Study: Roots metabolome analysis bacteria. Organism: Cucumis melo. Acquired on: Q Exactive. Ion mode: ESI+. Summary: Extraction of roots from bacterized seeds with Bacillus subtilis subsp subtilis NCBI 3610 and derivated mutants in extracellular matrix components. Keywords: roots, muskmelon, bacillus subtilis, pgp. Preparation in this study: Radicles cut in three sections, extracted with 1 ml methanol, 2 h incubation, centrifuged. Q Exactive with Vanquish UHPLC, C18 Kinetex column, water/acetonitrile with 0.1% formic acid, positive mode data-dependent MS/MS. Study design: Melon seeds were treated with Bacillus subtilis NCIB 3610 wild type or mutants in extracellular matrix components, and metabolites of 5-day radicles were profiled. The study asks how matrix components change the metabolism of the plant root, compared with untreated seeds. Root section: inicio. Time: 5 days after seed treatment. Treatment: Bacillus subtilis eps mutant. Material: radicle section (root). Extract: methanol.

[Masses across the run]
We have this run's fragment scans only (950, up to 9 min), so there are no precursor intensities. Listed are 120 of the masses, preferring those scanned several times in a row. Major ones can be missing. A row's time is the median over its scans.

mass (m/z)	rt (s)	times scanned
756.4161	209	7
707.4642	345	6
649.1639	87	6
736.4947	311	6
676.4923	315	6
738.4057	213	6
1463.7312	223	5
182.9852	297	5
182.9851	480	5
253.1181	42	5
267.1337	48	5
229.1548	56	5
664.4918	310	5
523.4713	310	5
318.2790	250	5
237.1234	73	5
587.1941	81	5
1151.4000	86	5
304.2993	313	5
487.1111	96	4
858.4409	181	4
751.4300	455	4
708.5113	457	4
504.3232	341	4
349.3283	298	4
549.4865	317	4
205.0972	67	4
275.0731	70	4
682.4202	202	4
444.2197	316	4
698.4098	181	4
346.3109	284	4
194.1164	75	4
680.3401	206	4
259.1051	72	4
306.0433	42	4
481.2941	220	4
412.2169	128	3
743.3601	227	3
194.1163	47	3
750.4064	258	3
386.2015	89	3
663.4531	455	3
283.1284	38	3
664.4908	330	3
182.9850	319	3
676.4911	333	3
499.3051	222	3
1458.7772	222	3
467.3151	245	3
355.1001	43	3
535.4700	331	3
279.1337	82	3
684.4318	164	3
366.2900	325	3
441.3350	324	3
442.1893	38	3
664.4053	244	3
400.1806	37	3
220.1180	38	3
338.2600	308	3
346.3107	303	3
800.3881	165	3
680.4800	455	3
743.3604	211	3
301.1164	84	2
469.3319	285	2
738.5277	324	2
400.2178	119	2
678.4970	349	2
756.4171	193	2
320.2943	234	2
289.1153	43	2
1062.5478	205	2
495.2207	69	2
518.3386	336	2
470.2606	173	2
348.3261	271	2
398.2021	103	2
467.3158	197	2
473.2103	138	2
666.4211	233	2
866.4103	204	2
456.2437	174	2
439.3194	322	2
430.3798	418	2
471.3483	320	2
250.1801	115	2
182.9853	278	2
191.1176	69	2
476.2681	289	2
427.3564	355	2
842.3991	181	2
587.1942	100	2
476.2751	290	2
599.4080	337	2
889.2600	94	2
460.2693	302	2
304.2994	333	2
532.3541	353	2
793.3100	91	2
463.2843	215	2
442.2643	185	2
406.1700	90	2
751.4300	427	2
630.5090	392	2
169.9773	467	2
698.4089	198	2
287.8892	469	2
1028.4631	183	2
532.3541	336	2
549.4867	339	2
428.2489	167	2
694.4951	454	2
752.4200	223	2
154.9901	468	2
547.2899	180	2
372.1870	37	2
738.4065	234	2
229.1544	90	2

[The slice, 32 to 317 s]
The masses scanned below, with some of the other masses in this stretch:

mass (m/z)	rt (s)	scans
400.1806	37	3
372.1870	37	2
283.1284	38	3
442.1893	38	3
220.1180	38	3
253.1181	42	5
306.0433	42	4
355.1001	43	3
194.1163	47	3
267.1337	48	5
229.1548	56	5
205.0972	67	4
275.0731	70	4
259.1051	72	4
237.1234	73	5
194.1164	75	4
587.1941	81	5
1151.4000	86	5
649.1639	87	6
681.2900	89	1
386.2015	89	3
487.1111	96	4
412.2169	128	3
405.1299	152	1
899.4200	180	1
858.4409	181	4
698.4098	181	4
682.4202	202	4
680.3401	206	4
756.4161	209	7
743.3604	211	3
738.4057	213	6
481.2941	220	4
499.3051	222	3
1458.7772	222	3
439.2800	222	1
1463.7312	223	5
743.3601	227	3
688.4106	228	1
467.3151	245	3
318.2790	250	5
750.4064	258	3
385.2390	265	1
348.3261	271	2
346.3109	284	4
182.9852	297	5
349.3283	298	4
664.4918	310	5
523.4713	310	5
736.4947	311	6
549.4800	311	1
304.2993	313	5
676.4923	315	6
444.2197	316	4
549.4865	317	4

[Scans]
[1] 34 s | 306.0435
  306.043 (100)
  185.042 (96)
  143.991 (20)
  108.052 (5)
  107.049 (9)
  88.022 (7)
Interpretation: Composition C9H17NNaO5S2+; not identified further. (p = 0.93).
Peaks:
88.022 C3H6NS+
107.049 C7H7O+
143.991 C3H7NNaS2+
306.043 C9H17NNaO5S2+ (precursor)

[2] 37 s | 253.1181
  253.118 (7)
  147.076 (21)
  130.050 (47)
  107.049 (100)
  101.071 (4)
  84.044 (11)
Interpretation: Composition C12H17N2O4+; not identified further. (p = 1.00).
Peaks:
84.044 C4H6NO+
107.049 C7H7O+
130.050 C5H8NO3+
147.076 C5H11N2O3+
253.118 C12H17N2O4+ (precursor)

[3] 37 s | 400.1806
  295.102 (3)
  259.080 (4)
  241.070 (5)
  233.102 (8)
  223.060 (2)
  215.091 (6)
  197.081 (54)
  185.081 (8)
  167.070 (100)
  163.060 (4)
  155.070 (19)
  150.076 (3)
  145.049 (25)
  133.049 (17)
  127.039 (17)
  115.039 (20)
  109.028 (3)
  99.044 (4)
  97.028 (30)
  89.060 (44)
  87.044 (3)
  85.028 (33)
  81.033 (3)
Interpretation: Likely formula C15H26O11 ([M+NH4]+, ion C15H30NO11+). (p = 0.99).
Peaks:
85.028 C4H5O2+
89.060 C4H9O2+
97.028 C5H5O2+
115.039 C5H7O3+
127.039 C6H7O3+
133.049 C5H9O4+
145.049 C6H9O4+
155.070 C8H11O3+
163.060 C6H11O5+
167.070 C9H11O3+
185.081 C9H13O4+
197.081 C10H13O4+
215.091 C10H15O5+
233.102 C10H17O6+

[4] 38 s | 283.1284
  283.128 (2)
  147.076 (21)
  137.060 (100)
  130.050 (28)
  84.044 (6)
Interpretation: Likely formula C13H18N2O5 ([M+H]+, ion C13H19N2O5+). (p = 1.00). Likely class: Carboxylic acids and derivatives.
Peaks:
84.044 C4H6NO+
130.050 C5H8NO3+
137.060 C8H9O2+
147.076 C5H11N2O3+
283.128 C13H19N2O5+ (precursor)
Structure candidates for C13H18N2O5 [M+H]+, most likely first:
0.13 COc1cc(CNC(CCC(N)=O)C(=O)O)ccc1O
0.06 COc1cc(CNC(=O)CCC(N)C(=O)O)ccc1O (in silico)
0.81 none of these

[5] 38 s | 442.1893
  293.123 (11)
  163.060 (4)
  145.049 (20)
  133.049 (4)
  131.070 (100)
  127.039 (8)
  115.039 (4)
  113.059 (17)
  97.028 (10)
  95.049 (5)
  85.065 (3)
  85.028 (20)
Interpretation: Likely formula C17H28O12 ([M+NH4]+, ion C17H32NO12+). (p = 0.99).
Peaks:
85.028 C4H5O2+
95.049 C6H7O+
97.028 C5H5O2+
113.059 C6H9O2+
127.039 C6H7O3+
131.070 C6H11O3+
133.049 C5H9O4+
145.049 C6H9O4+
163.060 C6H11O5+
293.123 C12H21O8+

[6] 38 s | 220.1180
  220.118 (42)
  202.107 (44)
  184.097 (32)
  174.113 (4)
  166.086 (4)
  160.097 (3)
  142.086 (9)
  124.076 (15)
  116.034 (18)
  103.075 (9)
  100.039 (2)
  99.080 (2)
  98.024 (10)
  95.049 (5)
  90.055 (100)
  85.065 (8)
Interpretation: Neutral formula C9H17NO5 ([M+H]+); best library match pantothenic acid, SMILES CC(C)(CO)C(O)C(=O)NCCC(=O)O.
Peaks:
85.065 C5H9O+
90.055 C3H8NO2+
95.049 C6H7O+
98.024 C4H4NO2+
100.039 C4H6NO2+
103.075 C5H11O2+
116.034 C4H6NO3+
124.076 C7H10NO+
142.086 C7H12NO2+ loss of C2H6O3
160.097 C7H14NO3+ loss of C2H4O2
166.086 C9H12NO2+ loss of 3 H2O
174.113 C8H16NO3+ loss of CH2O2
184.097 C9H14NO3+ loss of 2 H2O
202.107 C9H16NO4+ loss of H2O
220.118 C9H18NO5+ (precursor)

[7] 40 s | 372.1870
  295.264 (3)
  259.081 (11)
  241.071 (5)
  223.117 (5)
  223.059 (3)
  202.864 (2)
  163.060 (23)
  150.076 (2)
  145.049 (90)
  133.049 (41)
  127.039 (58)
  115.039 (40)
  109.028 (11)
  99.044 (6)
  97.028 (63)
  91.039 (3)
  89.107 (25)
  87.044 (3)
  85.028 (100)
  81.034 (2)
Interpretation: Likely formula C14H26O10 ([M+NH4]+, ion C14H30NO10+). (p = 0.94).
Peaks:
85.028 C4H5O2+
97.028 C5H5O2+
99.044 C5H7O2+
109.028 C6H5O2+
115.039 C5H7O3+
127.039 C6H7O3+
133.049 C5H9O4+
145.049 C6H9O4+
163.060 C6H11O5+
223.117 C9H19O6+
241.071 C11H13O6+
259.081 C11H15O7+
Structure candidates for C14H26O10 [M+NH4]+, most likely first:
0.17 CCCOC1OC(COC2OCC(O)C(O)C2O)C(O)C(O)C1O
0.04 CC(C)OC1OC(COC2OCC(O)C(O)C2O)C(O)C(O)C1O
0.03 CC(C)OC1OC(COC2OCC(O)(CO)C2O)C(O)C(O)C1O
0.76 none of these

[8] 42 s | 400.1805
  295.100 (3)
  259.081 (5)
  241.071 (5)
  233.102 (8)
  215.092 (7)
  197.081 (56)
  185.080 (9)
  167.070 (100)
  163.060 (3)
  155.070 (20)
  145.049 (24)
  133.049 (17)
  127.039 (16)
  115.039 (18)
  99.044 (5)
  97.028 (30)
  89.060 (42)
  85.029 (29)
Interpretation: Likely formula C15H26O11 ([M+NH4]+, ion C15H30NO11+). (p = 0.99).
Peaks:
85.029 C4H5O2+
89.060 C4H9O2+
97.028 C5H5O2+
99.044 C5H7O2+
115.039 C5H7O3+
127.039 C6H7O3+
133.049 C5H9O4+
145.049 C6H9O4+
155.070 C8H11O3+
167.070 C9H11O3+
185.080 C9H13O4+
197.081 C10H13O4+
215.092 C10H15O5+
233.102 C10H17O6+

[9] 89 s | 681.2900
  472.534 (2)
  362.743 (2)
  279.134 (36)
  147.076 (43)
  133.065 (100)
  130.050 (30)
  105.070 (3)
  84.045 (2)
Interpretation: Low-mass fragments fit 147.076 C5H11N2O3+, 130.050 C5H8NO3+.

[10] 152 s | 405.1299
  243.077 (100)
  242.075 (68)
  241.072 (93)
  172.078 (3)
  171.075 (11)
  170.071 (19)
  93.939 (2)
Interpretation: Mass differences fit C6H10O5 to 243.077.

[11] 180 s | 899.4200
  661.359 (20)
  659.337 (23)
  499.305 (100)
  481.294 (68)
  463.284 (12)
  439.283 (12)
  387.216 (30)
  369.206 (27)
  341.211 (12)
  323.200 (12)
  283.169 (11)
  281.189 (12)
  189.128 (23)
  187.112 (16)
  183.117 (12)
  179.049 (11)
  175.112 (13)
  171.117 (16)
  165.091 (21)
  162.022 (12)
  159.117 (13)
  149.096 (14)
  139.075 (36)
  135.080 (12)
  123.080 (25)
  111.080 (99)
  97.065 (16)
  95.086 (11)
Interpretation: Low-mass fragments fit 171.117 C13H15+, 159.117 C12H15+, 135.080 C9H11O+, 123.080 C8H11O+, 111.080 C7H11O+, 97.065 C6H9O+, 95.086 C7H11+.

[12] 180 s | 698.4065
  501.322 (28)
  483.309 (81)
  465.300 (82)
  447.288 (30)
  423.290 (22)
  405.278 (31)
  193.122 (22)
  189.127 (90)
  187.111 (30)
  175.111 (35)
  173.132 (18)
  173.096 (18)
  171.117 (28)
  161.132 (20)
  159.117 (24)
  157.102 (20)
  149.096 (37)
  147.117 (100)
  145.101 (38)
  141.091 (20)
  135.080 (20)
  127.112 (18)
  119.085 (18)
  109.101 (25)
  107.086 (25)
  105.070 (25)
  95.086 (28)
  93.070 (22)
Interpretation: Tentatively CC(C)(O)CCC(=O)C(C)(O)C1C(O)CC2(C)C3CC=C4C(CC(OC5OC(CO)C(O)C(O)C5O)C(=O)C4(C)C)C3(C)C(=O)CC12C or a related isomer (C36H56O12, [M+NH4]+). (p = 0.51).
Peaks:
93.070 C7H9+
95.086 C7H11+
105.070 C8H9+
107.086 C8H11+
109.101 C8H13+
119.085 C9H11+
127.112 C8H15O+
135.080 C9H11O+
141.091 C8H13O2+
145.101 C11H13+
147.117 C11H15+
149.096 C10H13O+
157.102 C12H13+
159.117 C12H15+
161.132 C12H17+
171.117 C13H15+
173.096 C12H13O+
173.132 C13H17+
175.111 C12H15O+
187.111 C13H15O+
189.127 C13H17O+
193.122 C12H17O2+
501.322 C30H45O6+
Structure candidates for C36H56O12 [M+NH4]+, most likely first:
0.12 CC(C)(O)CCC(=O)C(C)(O)C1C(O)CC2(C)C3CC=C4C(CC(OC5OC(CO)C(O)C(O)C5O)C(=O)C4(C)C)C3(C)C(=O)CC12C
0.03 CC1(C)C(=O)C(OC2OC(CO)C(O)C(O)C2O)CC2C1=CCC1C2(C)C(=O)CC2(C)C(C3(C)OC(C(C)(C)O)CC3O)C(O)CC12C
0.85 none of these

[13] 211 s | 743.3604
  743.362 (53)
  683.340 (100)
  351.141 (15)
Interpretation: Tentatively Cucurbitacin B 2-O-beta-D-glucoside, CC(=O)OC(C)(C)C=CC(=O)C(C)(O)C1C(O)CC2(C)C3CC=C4C(CC(OC5OC(CO)C(O)C(O)C5O)C(=O)C4(C)C)C3(C)C(=O)CC12C or a related isomer (C38H56O13, [M+Na]+). (p = 0.51).
Peaks:
351.141 C16H24NaO7+
683.340 C36H52NaO11+ loss of C2H4O2
743.362 C38H56NaO13+ (precursor)

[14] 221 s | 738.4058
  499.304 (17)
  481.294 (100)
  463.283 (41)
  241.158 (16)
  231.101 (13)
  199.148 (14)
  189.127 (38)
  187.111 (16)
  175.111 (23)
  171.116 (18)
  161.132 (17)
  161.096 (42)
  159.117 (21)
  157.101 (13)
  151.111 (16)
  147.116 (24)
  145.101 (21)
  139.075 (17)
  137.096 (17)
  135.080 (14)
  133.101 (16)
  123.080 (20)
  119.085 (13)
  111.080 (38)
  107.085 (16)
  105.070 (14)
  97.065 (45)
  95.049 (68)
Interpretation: Comes out with scan 13, and the two masses fit one molecule, C38H56O13, as [M+Na]+ there and [M+NH4]+ here. Putatively Cucurbitacin B 2-O-beta-D-glucoside (C38H56O13, [M+NH4]+): CC(=O)OC(C)(C)C=CC(=O)C(C)(O)C1C(O)CC2(C)C3CC=C4C(CC(OC5OC(CO)C(O)C(O)C5O)C(=O)C4(C)C)C3(C)C(=O)CC12C No standard was run, so an isomer is possible.
Peaks:
95.049 C6H7O+
97.065 C6H9O+
107.085 C8H11+
111.080 C7H11O+
119.085 C9H11+
123.080 C8H11O+
133.101 C10H13+
135.080 C9H11O+
137.096 C9H13O+
139.075 C8H11O2+
145.101 C11H13+
147.116 C11H15+
151.111 C10H15O+
157.101 C12H13+
159.117 C12H15+
161.096 C11H13O+
161.132 C12H17+
171.116 C13H15+
175.111 C12H15O+
187.111 C13H15O+
189.127 C13H17O+
199.148 C15H19+
231.101 C14H15O3+
241.158 C17H21O+
481.294 C30H41O5+

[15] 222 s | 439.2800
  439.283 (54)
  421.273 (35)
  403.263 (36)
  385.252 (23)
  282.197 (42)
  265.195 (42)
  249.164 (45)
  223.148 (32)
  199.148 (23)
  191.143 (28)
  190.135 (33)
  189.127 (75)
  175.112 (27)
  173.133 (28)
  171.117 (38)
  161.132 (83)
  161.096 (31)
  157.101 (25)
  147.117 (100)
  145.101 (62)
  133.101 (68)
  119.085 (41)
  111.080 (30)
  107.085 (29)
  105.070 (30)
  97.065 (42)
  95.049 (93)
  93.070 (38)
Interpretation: Low-mass fragments fit 173.133 C13H17+, 171.117 C13H15+, 161.132 C12H17+, 157.101 C12H13+, 147.117 C11H15+, 145.101 C11H13+, 133.101 C10H13+, 119.085 C9H11+, 111.080 C7H11O+, 107.085 C8H11+, 105.070 C8H9+, 97.065 C6H9O+, 95.049 C6H7O+, 93.070 C7H9+.

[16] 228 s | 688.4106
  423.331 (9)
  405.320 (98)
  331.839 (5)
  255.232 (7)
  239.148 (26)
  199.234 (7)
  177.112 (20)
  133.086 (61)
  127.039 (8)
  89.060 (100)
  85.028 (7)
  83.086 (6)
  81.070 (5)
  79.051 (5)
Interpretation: Formula candidates: C31H62NO15+, score 0.62. If right, neutral C31H58O15, [M+NH4]+. Assuming C31H62NO15+: fragments: 423.331 C22H47O7+, 405.320 C22H45O6+, 255.232 C16H31O2+, 239.148 C10H23O6+, 177.112 C8H17O4+, 133.086 C6H13O3+, 127.039 C6H7O3+, 89.060 C4H9O2+, 85.028 C4H5O2+, 83.086 C6H11+, 81.070 C6H9+.

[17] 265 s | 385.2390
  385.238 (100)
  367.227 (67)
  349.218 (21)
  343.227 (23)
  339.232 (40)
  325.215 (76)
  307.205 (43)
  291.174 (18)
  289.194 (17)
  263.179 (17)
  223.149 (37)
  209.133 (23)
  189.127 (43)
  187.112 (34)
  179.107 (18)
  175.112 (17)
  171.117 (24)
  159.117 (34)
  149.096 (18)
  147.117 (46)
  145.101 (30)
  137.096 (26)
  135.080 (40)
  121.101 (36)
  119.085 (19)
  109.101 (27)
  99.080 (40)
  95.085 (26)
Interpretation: Tentative composition C24H33O4+. (p = 0.79).
Peaks:
95.085 C7H11+
99.080 C6H11O+
109.101 C8H13+
119.085 C9H11+
121.101 C9H13+
135.080 C9H11O+
137.096 C9H13O+
145.101 C11H13+
147.117 C11H15+
149.096 C10H13O+
159.117 C12H15+
171.117 C13H15+
175.112 C12H15O+
179.107 C11H15O2+
187.112 C13H15O+
189.127 C13H17O+
209.133 C16H17+
223.149 C17H19+
263.179 C20H23+
289.194 C22H25+
291.174 C21H23O+
307.205 C22H27O+ loss of C2H6O3
325.215 C22H29O2+ loss of C2H4O2
339.232 C23H31O2+ loss of CH2O2
343.227 C22H31O3+ loss of C2H2O
367.227 C24H31O3+ loss of H2O
385.238 C24H33O4+ (precursor)

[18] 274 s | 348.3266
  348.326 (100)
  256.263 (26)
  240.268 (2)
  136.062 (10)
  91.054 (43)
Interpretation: Likely formula C23H42NO ([M]+, ion C23H42NO+). (p = 0.89).
Peaks:
91.054 C7H7+
240.268 C16H34N+
256.263 C16H34NO+ loss of C7H8
348.326 C23H42NO+ (precursor)
Structure candidates for C23H42NO [M]+, most likely first:
0.16 CCCCCCCCCCCCC(O)C[N+](C)(C)Cc1ccccc1 (in silico)
0.84 none of these

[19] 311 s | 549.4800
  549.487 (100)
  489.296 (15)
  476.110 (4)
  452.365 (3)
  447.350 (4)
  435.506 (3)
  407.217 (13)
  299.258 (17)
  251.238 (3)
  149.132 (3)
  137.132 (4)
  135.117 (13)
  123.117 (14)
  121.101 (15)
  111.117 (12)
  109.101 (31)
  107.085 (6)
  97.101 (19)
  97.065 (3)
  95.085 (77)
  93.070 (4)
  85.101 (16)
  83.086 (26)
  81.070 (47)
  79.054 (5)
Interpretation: Low-mass fragments fit 135.117 C10H15+, 123.117 C9H15+, 121.101 C9H13+, 111.117 C8H15+, 109.101 C8H13+, 107.085 C8H11+, 97.101 C7H13+, 95.085 C7H11+, 93.070 C7H9+, 85.101 C6H13+, 83.086 C6H11+, 81.070 C6H9+, 79.054 C6H7+.

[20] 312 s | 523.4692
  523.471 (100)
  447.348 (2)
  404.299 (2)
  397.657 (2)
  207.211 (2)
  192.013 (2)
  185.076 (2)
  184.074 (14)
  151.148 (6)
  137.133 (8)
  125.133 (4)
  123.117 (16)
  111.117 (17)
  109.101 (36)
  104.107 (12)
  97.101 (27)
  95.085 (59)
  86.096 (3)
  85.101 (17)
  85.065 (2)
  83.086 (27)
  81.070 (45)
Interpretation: Tentative composition C33H63O4+. (p = 0.66).
Peaks:
81.070 C6H9+
83.086 C6H11+
85.101 C6H13+
95.085 C7H11+
97.101 C7H13+
109.101 C8H13+
111.117 C8H15+
123.117 C9H15+
125.133 C9H17+
137.133 C10H17+
151.148 C11H19+
523.471 C33H63O4+ (precursor)

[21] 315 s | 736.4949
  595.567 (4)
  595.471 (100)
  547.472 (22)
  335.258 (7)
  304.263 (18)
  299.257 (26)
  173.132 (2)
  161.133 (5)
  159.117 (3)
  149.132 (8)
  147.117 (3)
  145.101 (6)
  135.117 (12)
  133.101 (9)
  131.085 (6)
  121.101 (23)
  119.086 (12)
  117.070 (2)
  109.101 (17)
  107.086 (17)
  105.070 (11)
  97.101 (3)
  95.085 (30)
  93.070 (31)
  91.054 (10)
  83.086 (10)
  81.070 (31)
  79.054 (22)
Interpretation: Fragments are those of a phosphatidylethanolamine. Mass fits PE 36:6, C41H70NO8P, as [M+H]+.
Peaks:
79.054 C6H7+
81.070 C6H9+
83.086 C6H11+
91.054 C7H7+
93.070 C7H9+
95.085 C7H11+
105.070 C8H9+
107.086 C8H11+
109.101 C8H13+
119.086 C9H11+
121.101 C9H13+
131.085 C10H11+
133.101 C10H13+
135.117 C10H15+
145.101 C11H13+
149.132 C11H17+
161.133 C12H17+
299.257 C18H35O3+
304.263 C20H34NO+
335.258 C21H35O3+
547.472 C35H63O4+
595.471 C39H63O4+

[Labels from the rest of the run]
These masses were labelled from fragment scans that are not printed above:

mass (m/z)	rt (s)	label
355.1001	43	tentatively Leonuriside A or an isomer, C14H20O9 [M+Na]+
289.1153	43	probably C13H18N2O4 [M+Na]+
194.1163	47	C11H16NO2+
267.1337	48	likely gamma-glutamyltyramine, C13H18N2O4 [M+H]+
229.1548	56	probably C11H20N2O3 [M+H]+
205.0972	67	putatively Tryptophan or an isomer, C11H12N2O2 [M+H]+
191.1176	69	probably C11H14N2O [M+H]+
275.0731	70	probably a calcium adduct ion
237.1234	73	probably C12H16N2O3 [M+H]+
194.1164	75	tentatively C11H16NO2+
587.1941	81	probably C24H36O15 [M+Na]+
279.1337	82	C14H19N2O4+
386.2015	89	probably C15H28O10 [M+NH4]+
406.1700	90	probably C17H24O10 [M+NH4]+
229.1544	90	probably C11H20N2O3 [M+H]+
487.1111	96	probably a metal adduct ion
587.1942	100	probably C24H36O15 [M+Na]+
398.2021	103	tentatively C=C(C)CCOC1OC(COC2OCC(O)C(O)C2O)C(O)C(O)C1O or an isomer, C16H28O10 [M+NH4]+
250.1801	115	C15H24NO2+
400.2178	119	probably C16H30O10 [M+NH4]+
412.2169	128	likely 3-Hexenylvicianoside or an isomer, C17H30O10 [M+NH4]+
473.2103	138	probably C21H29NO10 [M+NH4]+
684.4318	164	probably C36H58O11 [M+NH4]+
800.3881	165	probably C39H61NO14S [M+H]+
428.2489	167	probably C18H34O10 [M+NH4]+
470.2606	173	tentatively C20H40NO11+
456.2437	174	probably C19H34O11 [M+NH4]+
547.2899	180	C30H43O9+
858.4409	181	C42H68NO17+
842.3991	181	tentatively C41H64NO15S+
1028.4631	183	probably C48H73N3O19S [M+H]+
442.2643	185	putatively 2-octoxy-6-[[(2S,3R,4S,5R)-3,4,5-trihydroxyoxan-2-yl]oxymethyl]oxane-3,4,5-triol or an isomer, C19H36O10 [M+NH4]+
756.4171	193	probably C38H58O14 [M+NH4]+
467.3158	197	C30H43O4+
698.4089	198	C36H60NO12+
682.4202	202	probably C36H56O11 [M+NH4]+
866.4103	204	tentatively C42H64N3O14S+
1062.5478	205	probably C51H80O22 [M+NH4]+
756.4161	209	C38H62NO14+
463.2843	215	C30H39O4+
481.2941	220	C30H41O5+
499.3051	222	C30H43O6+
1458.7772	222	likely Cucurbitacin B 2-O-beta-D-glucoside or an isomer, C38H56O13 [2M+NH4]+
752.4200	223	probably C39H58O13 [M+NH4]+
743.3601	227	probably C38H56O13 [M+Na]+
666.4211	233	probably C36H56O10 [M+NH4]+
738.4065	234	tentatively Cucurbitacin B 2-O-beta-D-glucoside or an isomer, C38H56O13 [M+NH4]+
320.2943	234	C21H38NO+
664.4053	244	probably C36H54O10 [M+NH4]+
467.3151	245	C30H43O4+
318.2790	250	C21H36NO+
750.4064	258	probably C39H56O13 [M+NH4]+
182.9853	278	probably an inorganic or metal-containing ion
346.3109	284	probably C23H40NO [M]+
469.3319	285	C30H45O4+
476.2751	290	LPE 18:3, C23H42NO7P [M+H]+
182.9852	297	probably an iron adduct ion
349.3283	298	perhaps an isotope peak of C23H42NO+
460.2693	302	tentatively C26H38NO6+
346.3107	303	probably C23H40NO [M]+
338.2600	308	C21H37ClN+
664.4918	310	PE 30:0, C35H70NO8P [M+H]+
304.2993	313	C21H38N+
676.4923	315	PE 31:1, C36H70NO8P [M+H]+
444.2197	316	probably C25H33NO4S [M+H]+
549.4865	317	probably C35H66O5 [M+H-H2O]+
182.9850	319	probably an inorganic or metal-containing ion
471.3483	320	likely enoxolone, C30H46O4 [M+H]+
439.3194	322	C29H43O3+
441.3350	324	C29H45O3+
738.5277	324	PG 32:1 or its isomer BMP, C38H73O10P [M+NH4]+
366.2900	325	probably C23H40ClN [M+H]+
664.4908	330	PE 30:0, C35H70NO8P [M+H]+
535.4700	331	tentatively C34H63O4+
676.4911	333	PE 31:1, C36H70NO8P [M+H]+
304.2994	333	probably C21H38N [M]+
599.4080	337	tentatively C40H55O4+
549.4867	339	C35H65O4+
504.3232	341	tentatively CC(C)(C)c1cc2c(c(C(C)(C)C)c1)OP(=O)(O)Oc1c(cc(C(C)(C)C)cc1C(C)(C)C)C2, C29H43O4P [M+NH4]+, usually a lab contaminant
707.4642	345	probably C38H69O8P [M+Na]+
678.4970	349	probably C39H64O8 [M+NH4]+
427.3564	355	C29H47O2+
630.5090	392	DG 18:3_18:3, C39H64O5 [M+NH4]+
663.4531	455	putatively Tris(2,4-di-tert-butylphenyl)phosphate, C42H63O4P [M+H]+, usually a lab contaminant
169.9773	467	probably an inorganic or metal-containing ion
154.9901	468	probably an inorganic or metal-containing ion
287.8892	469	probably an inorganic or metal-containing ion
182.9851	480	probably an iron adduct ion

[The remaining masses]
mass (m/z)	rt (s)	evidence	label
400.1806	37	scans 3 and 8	probably C15H26O11 [M+NH4]+
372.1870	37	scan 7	probably C14H26O10 [M+NH4]+
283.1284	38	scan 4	probably C13H18N2O5 [M+H]+
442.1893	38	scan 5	probably C17H28O12 [M+NH4]+
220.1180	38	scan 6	putatively pantothenic acid, C9H17NO5 [M+H]+
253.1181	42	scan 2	C12H17N2O4+
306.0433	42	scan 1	C9H17NNaO5S2+
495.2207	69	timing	probably [2M+Na]+ of the molecule that gives 237.1234 (C12H16N2O3)
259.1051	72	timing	probably [M+Na]+ of the molecule that gives 237.1234 (C12H16N2O3)
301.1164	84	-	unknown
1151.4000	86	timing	probably [2M+Na]+ of the molecule that gives 587.1941 (C24H36O15)
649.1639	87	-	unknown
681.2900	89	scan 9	unknown
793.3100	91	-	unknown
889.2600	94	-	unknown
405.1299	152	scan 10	unknown
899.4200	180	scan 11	unknown
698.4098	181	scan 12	tentatively CC(C)(O)CCC(=O)C(C)(O)C1C(O)CC2(C)C3CC=C4C(CC(OC5OC(CO)C(O)C(O)C5O)C(=O)C4(C)C)C3(C)C(=O)CC12C or an isomer, C36H56O12 [M+NH4]+
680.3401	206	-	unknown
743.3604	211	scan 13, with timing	probably [M+Na]+ of the molecule that gives 738.4057 (putatively Cucurbitacin B 2-O-beta-D-glucoside or an isomer)
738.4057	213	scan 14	putatively Cucurbitacin B 2-O-beta-D-glucoside or an isomer, C38H56O13 [M+NH4]+
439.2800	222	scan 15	unknown
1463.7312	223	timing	probably [2M+Na]+ of the molecule that gives 1458.7772 (likely Cucurbitacin B 2-O-beta-D-glucoside or an isomer)
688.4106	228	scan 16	unknown
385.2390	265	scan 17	tentatively C24H33O4+
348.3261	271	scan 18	probably C23H42NO [M]+
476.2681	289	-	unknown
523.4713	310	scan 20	tentatively C33H63O4+
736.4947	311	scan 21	PE 36:6, C41H70NO8P [M+H]+
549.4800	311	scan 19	unknown
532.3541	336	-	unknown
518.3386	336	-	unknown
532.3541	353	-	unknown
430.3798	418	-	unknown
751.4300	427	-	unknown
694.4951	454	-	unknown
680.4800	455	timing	probably [M+NH4]+ of the molecule that gives 663.4531 (putatively Tris(2,4-di-tert-butylphenyl)phosphate), usually a lab contaminant
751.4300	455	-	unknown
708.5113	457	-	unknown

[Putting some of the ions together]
- At 73 s, 3 masses probably come from one molecule, C12H16N2O3: 237.1234 [M+H]+, 259.1051 [M+Na]+ and 495.2207 [2M+Na]+.
- At 81 s, 2 masses probably come from one molecule, C24H36O15: 587.1941 [M+Na]+ and 1151.4000 [2M+Na]+.
- At 213 s, 2 masses probably come from one molecule, putatively Cucurbitacin B 2-O-beta-D-glucoside or an isomer (C38H56O13): 738.4057 [M+NH4]+ and 743.3604 [M+Na]+.
- At 222 s, 2 masses probably come from one molecule, likely Cucurbitacin B 2-O-beta-D-glucoside or an isomer (C38H56O13): 1458.7772 [2M+NH4]+ and 1463.7312 [2M+Na]+.
- At 455 s, 2 masses probably come from one molecule, putatively Tris(2,4-di-tert-butylphenyl)phosphate (C42H63O4P), usually a lab contaminant: 663.4531 [M+H]+ and 680.4800 [M+NH4]+.